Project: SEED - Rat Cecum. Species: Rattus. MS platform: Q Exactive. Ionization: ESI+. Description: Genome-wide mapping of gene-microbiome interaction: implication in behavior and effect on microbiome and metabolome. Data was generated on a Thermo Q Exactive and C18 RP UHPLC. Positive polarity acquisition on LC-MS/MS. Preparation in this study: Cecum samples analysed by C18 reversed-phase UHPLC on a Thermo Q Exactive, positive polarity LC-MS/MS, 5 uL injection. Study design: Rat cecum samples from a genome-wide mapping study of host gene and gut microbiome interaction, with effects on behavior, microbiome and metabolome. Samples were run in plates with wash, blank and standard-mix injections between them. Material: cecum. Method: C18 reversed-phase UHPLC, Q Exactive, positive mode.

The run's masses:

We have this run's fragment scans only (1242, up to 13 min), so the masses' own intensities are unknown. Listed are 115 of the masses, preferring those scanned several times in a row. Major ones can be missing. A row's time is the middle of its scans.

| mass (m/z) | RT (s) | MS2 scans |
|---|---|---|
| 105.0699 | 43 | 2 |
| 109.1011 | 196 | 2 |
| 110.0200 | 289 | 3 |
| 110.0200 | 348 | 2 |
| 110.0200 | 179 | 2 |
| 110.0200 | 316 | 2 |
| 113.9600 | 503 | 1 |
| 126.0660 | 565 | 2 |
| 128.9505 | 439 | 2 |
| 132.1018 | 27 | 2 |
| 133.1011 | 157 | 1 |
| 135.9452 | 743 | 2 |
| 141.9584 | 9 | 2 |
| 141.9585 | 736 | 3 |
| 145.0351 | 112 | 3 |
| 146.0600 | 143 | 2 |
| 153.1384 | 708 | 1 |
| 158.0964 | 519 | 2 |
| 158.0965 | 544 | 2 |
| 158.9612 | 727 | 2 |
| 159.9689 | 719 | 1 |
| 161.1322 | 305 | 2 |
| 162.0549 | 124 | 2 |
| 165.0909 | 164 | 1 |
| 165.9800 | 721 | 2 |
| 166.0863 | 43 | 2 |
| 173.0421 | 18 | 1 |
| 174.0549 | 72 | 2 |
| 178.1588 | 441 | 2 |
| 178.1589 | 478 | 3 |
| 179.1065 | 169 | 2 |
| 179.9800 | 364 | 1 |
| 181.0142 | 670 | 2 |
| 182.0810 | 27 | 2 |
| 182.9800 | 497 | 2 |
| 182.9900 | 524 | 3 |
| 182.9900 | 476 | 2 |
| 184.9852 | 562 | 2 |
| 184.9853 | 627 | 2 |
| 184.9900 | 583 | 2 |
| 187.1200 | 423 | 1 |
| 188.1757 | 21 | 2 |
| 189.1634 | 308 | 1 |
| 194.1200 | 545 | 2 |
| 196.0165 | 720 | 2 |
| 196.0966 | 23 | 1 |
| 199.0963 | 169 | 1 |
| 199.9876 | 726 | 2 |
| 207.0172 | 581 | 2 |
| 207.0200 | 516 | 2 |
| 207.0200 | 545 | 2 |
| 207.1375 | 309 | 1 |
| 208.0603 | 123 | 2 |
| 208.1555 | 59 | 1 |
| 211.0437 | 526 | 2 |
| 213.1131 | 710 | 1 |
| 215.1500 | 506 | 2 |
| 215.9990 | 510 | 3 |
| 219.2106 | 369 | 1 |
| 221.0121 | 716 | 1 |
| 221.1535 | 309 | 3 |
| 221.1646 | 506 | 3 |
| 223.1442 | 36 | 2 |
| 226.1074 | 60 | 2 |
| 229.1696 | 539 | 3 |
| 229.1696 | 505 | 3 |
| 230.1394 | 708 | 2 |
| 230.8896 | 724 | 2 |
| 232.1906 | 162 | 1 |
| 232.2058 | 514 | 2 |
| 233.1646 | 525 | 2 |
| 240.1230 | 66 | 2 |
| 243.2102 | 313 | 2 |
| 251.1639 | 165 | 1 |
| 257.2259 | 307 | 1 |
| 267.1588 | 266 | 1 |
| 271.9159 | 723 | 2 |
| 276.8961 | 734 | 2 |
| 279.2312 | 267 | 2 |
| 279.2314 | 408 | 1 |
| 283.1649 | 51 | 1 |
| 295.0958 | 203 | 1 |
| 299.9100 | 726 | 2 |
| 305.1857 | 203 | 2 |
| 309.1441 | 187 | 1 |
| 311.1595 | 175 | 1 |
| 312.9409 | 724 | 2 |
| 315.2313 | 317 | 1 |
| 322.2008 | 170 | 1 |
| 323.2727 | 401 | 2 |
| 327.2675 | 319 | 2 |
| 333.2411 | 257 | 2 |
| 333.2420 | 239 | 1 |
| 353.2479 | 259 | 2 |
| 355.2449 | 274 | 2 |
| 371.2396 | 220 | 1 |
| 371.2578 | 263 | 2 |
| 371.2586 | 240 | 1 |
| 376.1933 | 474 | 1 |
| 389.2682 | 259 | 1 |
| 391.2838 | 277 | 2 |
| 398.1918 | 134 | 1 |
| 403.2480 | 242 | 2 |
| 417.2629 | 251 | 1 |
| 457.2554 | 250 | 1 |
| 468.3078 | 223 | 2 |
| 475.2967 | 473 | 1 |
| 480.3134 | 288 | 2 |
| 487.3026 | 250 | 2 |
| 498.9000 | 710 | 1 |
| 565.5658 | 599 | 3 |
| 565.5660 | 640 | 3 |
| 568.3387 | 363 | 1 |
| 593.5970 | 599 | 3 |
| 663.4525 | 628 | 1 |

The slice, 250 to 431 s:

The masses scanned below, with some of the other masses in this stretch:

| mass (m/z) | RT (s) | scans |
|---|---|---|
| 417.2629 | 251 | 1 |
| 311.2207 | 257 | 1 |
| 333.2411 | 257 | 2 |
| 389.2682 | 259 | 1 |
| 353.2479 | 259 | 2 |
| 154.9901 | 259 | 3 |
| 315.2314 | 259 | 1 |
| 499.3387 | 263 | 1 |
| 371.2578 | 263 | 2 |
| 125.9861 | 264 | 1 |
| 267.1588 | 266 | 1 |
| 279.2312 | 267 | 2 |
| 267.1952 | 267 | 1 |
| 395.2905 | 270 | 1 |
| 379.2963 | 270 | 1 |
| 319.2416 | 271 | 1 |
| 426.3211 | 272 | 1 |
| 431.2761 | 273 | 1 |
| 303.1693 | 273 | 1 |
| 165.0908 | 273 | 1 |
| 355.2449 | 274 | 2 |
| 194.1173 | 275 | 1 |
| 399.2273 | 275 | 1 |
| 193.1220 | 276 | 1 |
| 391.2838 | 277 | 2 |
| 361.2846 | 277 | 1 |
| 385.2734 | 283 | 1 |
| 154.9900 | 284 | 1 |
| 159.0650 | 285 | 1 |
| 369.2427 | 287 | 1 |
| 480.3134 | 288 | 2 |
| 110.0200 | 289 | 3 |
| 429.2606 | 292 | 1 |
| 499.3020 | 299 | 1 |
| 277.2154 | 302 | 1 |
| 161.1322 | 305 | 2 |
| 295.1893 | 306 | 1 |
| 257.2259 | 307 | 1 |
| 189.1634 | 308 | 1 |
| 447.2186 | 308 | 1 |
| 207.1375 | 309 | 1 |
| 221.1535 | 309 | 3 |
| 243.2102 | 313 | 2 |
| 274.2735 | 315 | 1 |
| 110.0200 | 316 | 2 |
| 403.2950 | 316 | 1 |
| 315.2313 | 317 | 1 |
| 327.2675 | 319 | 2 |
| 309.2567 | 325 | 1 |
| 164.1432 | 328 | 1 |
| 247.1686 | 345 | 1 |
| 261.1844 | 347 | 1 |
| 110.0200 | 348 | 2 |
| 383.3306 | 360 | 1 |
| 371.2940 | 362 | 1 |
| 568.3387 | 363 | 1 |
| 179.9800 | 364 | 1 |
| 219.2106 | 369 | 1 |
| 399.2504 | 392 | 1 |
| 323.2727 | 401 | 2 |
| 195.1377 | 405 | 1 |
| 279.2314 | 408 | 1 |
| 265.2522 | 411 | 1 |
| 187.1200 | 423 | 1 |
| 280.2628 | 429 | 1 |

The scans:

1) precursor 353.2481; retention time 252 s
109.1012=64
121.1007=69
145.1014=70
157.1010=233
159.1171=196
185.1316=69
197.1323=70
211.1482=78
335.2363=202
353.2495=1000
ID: Candidate ion formulas, none certain: C24H33O2+ 0.76. Assuming C24H33O2+: peaks explained: 335.2363 C24H31O+, 211.1482 C16H19+, 197.1323 C15H17+, 185.1316 C14H17+, 159.1171 C12H15+, 157.1010 C12H13+, 145.1014 C11H13+, 121.1007 C9H13+, 109.1012 C8H13+.

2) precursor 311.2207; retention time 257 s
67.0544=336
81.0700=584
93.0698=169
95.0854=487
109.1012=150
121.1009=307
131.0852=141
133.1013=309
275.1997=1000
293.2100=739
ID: The ion is C18H31O4+. Likely class: Fatty Acyls.
Peaks: 293.2100 C18H29O3+ loss of H2O; 275.1997 C18H27O2+ loss of 2 H2O; 133.1013 C10H13+; 131.0852 C10H11+; 121.1009 C9H13+; 109.1012 C8H13+; 95.0854 C7H11+; 93.0698 C7H9+; 81.0700 C6H9+; 67.0544 C5H7+

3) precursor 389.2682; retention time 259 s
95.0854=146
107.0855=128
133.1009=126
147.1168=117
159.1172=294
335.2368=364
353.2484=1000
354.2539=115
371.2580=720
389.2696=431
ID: C24H37O4+; most likely C24H40O6 as [M+H-2H2O]+. No structure assigned. Likely class: Steroids and steroid derivatives.
Peaks: 389.2696 precursor; 371.2580 C24H35O3+ loss of H2O; 353.2484 C24H33O2+ loss of 2 H2O; 335.2368 C24H31O+ loss of 3 H2O; 159.1172 C12H15+; 147.1168 C11H15+; 133.1009 C10H13+; 107.0855 C8H11+; 95.0854 C7H11+
Possible structures (probability): 3beta,7alpha,12alpha-Trihydroxychol-5-en-24-oic Acid, CC(CCC(=O)O)C1CCC2C3C(O)C=C4CC(O)CCC4(C)C3CC(O)C12C as [M+H-H2O]+ 11%; CC(CCC(=O)O)C1CCC2C3C(O)C(O)C4CC(O)CCC4(C)C3CC(O)C12C as [M+H-2H2O]+ 5%; CC(CCC(=O)O)C1CCC2C3C(=O)C(O)C4CC(O)CCC4(C)C3CCC12C as [M+H-H2O]+ 4%; none of these 80%

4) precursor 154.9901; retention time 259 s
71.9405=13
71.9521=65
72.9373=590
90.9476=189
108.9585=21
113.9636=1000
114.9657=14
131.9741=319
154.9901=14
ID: Reads as inorganic or metal-containing ion.

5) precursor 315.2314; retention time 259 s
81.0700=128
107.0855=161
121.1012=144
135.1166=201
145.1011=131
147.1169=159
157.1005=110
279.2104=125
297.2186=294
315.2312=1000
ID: The ion is C21H31O2+. Likely class: Steroids and steroid derivatives.
Peaks: 315.2312 precursor; 279.2104 C21H27+ loss of 2 H2O; 157.1005 C12H13+; 147.1169 C11H15+; 145.1011 C11H13+; 135.1166 C10H15+; 121.1012 C9H13+; 107.0855 C8H11+; 81.0700 C6H9+

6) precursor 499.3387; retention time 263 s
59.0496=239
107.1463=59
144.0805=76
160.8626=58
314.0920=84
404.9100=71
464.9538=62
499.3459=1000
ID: Low-mass fragments fit 144.0805 C10H10N+, 59.0496 C3H7O+.

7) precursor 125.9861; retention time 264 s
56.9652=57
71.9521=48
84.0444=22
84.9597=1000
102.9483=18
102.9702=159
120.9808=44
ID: Probably not a sample metabolite as such: calcium adduct ion, CaC3H4NO2+.

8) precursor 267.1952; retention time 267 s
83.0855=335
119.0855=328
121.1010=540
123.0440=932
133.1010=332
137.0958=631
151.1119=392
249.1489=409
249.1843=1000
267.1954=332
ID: The ion is C16H27O3+.
Peaks: 267.1954 precursor; 249.1843 C16H25O2+ loss of H2O; 151.1119 C10H15O+; 137.0958 C9H13O+; 133.1010 C10H13+; 123.0440 C7H7O2+; 121.1010 C9H13+; 119.0855 C9H11+; 83.0855 C6H11+

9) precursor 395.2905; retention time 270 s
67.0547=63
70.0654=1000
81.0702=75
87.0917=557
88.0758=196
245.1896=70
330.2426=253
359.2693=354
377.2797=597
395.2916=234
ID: C22H39N2O4+; most likely C22H38N2O4 as [M+H]+. No structure assigned.
Peaks: 395.2916 precursor; 377.2797 C22H37N2O3+ loss of H2O; 359.2693 C22H35N2O2+ loss of 2 H2O; 330.2426 C21H32NO2+; 245.1896 C17H25O+; 88.0758 C4H10NO+; 87.0917 C4H11N2+; 81.0702 C6H9+; 70.0654 C4H8N+; 67.0547 C5H7+

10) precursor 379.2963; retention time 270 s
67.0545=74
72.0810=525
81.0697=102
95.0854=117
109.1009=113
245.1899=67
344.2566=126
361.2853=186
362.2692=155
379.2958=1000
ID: C22H39N2O3+; most likely C22H38N2O3 as [M+H]+. No structure assigned.
Peaks: 379.2958 precursor; 362.2692 C22H36NO3+ loss of NH3; 361.2853 C22H37N2O2+ loss of H2O; 245.1899 C17H25O+; 109.1009 C8H13+; 95.0854 C7H11+; 81.0697 C6H9+; 72.0810 C4H10N+; 67.0545 C5H7+

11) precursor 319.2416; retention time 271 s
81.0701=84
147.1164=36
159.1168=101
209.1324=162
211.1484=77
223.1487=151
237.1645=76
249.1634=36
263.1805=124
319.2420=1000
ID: Best ion formula, uncertain: C24H31+.
Peaks: 319.2420 precursor; 249.1634 C19H21+ loss of C5H10; 237.1645 C18H21+ loss of C6H10; 223.1487 C17H19+ loss of C7H12; 211.1484 C16H19+; 209.1324 C16H17+; 159.1168 C12H15+; 147.1164 C11H15+; 81.0701 C6H9+

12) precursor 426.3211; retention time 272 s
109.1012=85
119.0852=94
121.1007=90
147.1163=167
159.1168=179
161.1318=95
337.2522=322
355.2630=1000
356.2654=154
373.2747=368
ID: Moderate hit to cholic acid, CC(CCC(=O)O)C1CCC2C3C(O)CC4CC(O)CCC4(C)C3CC(O)C12C; C24H40O5 as [M+NH4]+. The formula is firmer than the structure. Class: Lipids and lipid-like molecules / Steroids and steroid derivatives.
Peaks: 373.2747 C24H37O3+ loss of 2 H2O + NH3; 355.2630 C24H35O2+; 337.2522 C24H33O+; 161.1318 C12H17+; 159.1168 C12H15+; 147.1163 C11H15+; 121.1007 C9H13+; 119.0852 C9H11+; 109.1012 C8H13+

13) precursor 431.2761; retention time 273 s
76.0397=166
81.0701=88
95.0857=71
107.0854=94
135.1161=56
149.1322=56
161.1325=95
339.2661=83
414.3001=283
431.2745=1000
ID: Comes out with scan 12, and the two masses fit one molecule, C24H40O5, as [M+NH4]+ there and [M+Na]+ here. So this ion is probably C24H40NaO5+.

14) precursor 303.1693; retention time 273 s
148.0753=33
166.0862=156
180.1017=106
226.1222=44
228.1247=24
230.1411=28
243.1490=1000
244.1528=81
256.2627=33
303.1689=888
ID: [M+H]+ of C17H22N2O3; a weak lead is CCC1=C(C)C(=O)NC1=Cc1[nH]c(C)c(CCC(=O)O)c1C or something close to it. Likely class: Tetrapyrroles and derivatives.
Peaks: 303.1689 precursor; 243.1490 C15H19N2O+ loss of C2H4O2; 226.1222 C15H16NO+ loss of C2H7NO2; 180.1017 C10H14NO2+; 166.0862 C9H12NO2+
Possible structures for C17H22N2O3 [M+H]+ (probability): CCC1=C(C)C(=O)NC1=Cc1[nH]c(C)c(CCC(=O)O)c1C 29%; CCC1=C(CC)C(=Cc2[nH]cc(CCC(=O)O)c2C)NC1=O 5%; CCC1=C(C)C(=O)NC1=Cc1cc(C)c(CCCC(=O)O)[nH]1 4%; none of these 62%

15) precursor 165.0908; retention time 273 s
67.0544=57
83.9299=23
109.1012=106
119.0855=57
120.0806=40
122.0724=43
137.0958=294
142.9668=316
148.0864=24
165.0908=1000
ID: Neutral losses: CO to 137.0958, CH2O2 to 119.0855. Low-mass fragments fit 148.0864 C8H10N3+, 137.0958 C9H13O+, 120.0806 C8H10N+, 119.0855 C9H11+, 109.1012 C8H13+, 67.0544 C5H7+.

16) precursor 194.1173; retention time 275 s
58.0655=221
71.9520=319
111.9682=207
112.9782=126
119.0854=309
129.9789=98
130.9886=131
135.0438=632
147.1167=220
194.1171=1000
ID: C11H16NO2+; most likely C11H16NO2 as [M]+. No structure assigned.

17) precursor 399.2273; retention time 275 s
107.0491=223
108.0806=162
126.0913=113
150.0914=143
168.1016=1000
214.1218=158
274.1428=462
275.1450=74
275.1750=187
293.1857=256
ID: C23H31N2O4+; most likely C23H30N2O4 as [M+H]+. No structure assigned.
Peaks: 293.1857 C16H25N2O3+; 275.1750 C16H23N2O2+; 274.1428 C16H20NO3+; 214.1218 C14H16NO+; 168.1016 C9H14NO2+; 150.0914 C9H12NO+; 126.0913 C7H12NO+; 108.0806 C7H10N+; 107.0491 C7H7O+

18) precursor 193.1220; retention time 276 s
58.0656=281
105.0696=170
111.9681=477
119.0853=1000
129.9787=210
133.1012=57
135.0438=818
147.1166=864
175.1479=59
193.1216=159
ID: C12H17O2+; most likely C12H16O2 as [M+H]+. No structure assigned.
Peaks: 193.1216 precursor; 147.1166 C11H15+ loss of CH2O2; 135.0438 C8H7O2+ loss of C4H10; 133.1012 C10H13+ loss of C2H4O2; 119.0853 C9H11+ loss of C3H6O2; 105.0696 C8H9+ loss of C4H8O2

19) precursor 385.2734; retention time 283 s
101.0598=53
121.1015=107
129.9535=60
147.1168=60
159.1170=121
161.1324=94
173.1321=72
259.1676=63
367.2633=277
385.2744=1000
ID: The ion is C25H37O3+. Likely class: Steroids and steroid derivatives.
Peaks: 385.2744 precursor; 367.2633 C25H35O2+ loss of H2O; 173.1321 C13H17+; 161.1324 C12H17+; 159.1170 C12H15+; 147.1168 C11H15+; 121.1015 C9H13+; 101.0598 C5H9O2+

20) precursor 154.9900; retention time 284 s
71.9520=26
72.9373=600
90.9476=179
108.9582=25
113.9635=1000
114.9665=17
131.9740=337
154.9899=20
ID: Reads as inorganic or metal-containing ion.

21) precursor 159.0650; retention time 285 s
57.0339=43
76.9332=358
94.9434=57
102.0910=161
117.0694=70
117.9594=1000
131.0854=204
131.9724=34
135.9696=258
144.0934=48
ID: Reads as inorganic or metal-containing ion. A better scan would help confirm this.

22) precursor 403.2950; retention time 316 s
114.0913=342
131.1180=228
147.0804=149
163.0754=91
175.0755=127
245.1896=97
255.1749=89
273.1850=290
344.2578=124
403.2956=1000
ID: Best ion formula, uncertain: C24H39N2O3+.
Peaks: 403.2956 precursor; 344.2578 C22H34NO2+ loss of C2H5NO; 273.1850 C18H25O2+; 255.1749 C18H23O+; 245.1896 C17H25O+; 175.0755 C11H11O2+; 163.0754 C10H11O2+; 147.0804 C10H11O+; 131.1180 C6H15N2O+; 114.0913 C6H12NO+

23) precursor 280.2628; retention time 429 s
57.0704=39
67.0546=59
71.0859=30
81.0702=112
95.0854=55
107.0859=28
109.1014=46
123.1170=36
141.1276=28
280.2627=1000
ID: The ion is C18H34NO+.
Peaks: 280.2627 precursor; 141.1276 C9H17O+; 123.1170 C9H15+; 109.1014 C8H13+; 107.0859 C8H11+; 95.0854 C7H11+; 81.0702 C6H9+; 71.0859 C5H11+; 67.0546 C5H7+; 57.0704 C4H9+

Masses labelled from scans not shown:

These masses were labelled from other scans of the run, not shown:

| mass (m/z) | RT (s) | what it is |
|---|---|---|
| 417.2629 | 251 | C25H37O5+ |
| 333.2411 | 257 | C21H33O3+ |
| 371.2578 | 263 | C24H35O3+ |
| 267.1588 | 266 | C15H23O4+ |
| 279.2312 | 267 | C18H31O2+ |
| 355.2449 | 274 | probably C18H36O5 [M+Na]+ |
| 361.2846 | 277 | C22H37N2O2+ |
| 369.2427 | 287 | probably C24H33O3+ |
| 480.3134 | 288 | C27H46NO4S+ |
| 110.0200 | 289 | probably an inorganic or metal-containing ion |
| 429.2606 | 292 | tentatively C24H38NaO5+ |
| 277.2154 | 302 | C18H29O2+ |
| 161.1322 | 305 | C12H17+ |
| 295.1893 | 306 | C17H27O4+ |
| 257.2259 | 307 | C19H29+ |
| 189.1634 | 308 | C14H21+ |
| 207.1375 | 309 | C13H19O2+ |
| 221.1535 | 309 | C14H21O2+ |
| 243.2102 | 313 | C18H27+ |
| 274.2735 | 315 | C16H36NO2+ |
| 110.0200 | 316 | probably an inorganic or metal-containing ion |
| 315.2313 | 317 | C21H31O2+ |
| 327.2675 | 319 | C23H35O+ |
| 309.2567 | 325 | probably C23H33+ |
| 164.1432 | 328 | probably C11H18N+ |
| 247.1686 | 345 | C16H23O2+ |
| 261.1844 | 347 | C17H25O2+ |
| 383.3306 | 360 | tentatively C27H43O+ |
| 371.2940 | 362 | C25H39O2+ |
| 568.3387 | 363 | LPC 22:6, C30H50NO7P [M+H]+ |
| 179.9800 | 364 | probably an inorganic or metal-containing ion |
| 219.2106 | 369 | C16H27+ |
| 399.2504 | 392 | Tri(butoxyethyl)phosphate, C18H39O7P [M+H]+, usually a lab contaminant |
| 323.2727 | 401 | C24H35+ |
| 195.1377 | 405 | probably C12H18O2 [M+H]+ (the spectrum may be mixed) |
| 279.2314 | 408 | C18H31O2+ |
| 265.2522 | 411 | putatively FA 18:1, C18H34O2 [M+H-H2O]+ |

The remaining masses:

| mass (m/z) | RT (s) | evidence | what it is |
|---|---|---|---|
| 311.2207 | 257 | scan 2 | C18H31O4+ |
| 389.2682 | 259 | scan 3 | probably C24H40O6 [M+H-2H2O]+ |
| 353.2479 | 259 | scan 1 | not assigned |
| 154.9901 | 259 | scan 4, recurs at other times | probably an inorganic or metal-containing ion (perhaps background, or a peak's tail) |
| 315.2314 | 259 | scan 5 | C21H31O2+ |
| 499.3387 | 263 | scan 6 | not assigned |
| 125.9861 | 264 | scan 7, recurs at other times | probably a calcium adduct ion (perhaps background, or a peak's tail) |
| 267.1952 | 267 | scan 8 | C16H27O3+ |
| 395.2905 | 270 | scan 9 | probably C22H38N2O4 [M+H]+ |
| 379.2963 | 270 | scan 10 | probably C22H38N2O3 [M+H]+ |
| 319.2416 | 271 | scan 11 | tentatively C24H31+ |
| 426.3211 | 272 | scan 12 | tentatively cholic acid or an isomer, C24H40O5 [M+NH4]+ |
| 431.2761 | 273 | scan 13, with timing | probably [M+Na]+ of the molecule that gives 426.3211 (tentatively cholic acid or an isomer) |
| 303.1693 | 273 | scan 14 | tentatively CCC1=C(C)C(=O)NC1=Cc1[nH]c(C)c(CCC(=O)O)c1C or an isomer, C17H22N2O3 [M+H]+ |
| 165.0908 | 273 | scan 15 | not assigned |
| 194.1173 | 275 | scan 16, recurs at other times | probably C11H16NO2 [M]+ (perhaps background, or a peak's tail) |
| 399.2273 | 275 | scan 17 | probably C23H30N2O4 [M+H]+ |
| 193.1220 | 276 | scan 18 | probably C12H16O2 [M+H]+ |
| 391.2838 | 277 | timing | probably [M+H-H2O]+ of the molecule that gives 426.3211 (tentatively cholic acid or an isomer) |
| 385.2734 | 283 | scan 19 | C25H37O3+ |
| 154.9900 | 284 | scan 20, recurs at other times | probably an inorganic or metal-containing ion (perhaps background, or a peak's tail) |
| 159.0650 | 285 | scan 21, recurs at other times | probably an inorganic or metal-containing ion (perhaps background, or a peak's tail) |
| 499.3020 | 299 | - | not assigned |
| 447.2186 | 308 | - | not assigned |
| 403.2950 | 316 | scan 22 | tentatively C24H39N2O3+ |
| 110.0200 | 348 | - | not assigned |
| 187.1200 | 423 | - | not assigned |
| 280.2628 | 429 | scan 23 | C18H34NO+ |

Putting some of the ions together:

- At 272 s, 3 masses probably come from one molecule, tentatively cholic acid or an isomer (C24H40O5): 426.3211 [M+NH4]+, 431.2761 [M+Na]+ and 391.2838 [M+H-H2O]+.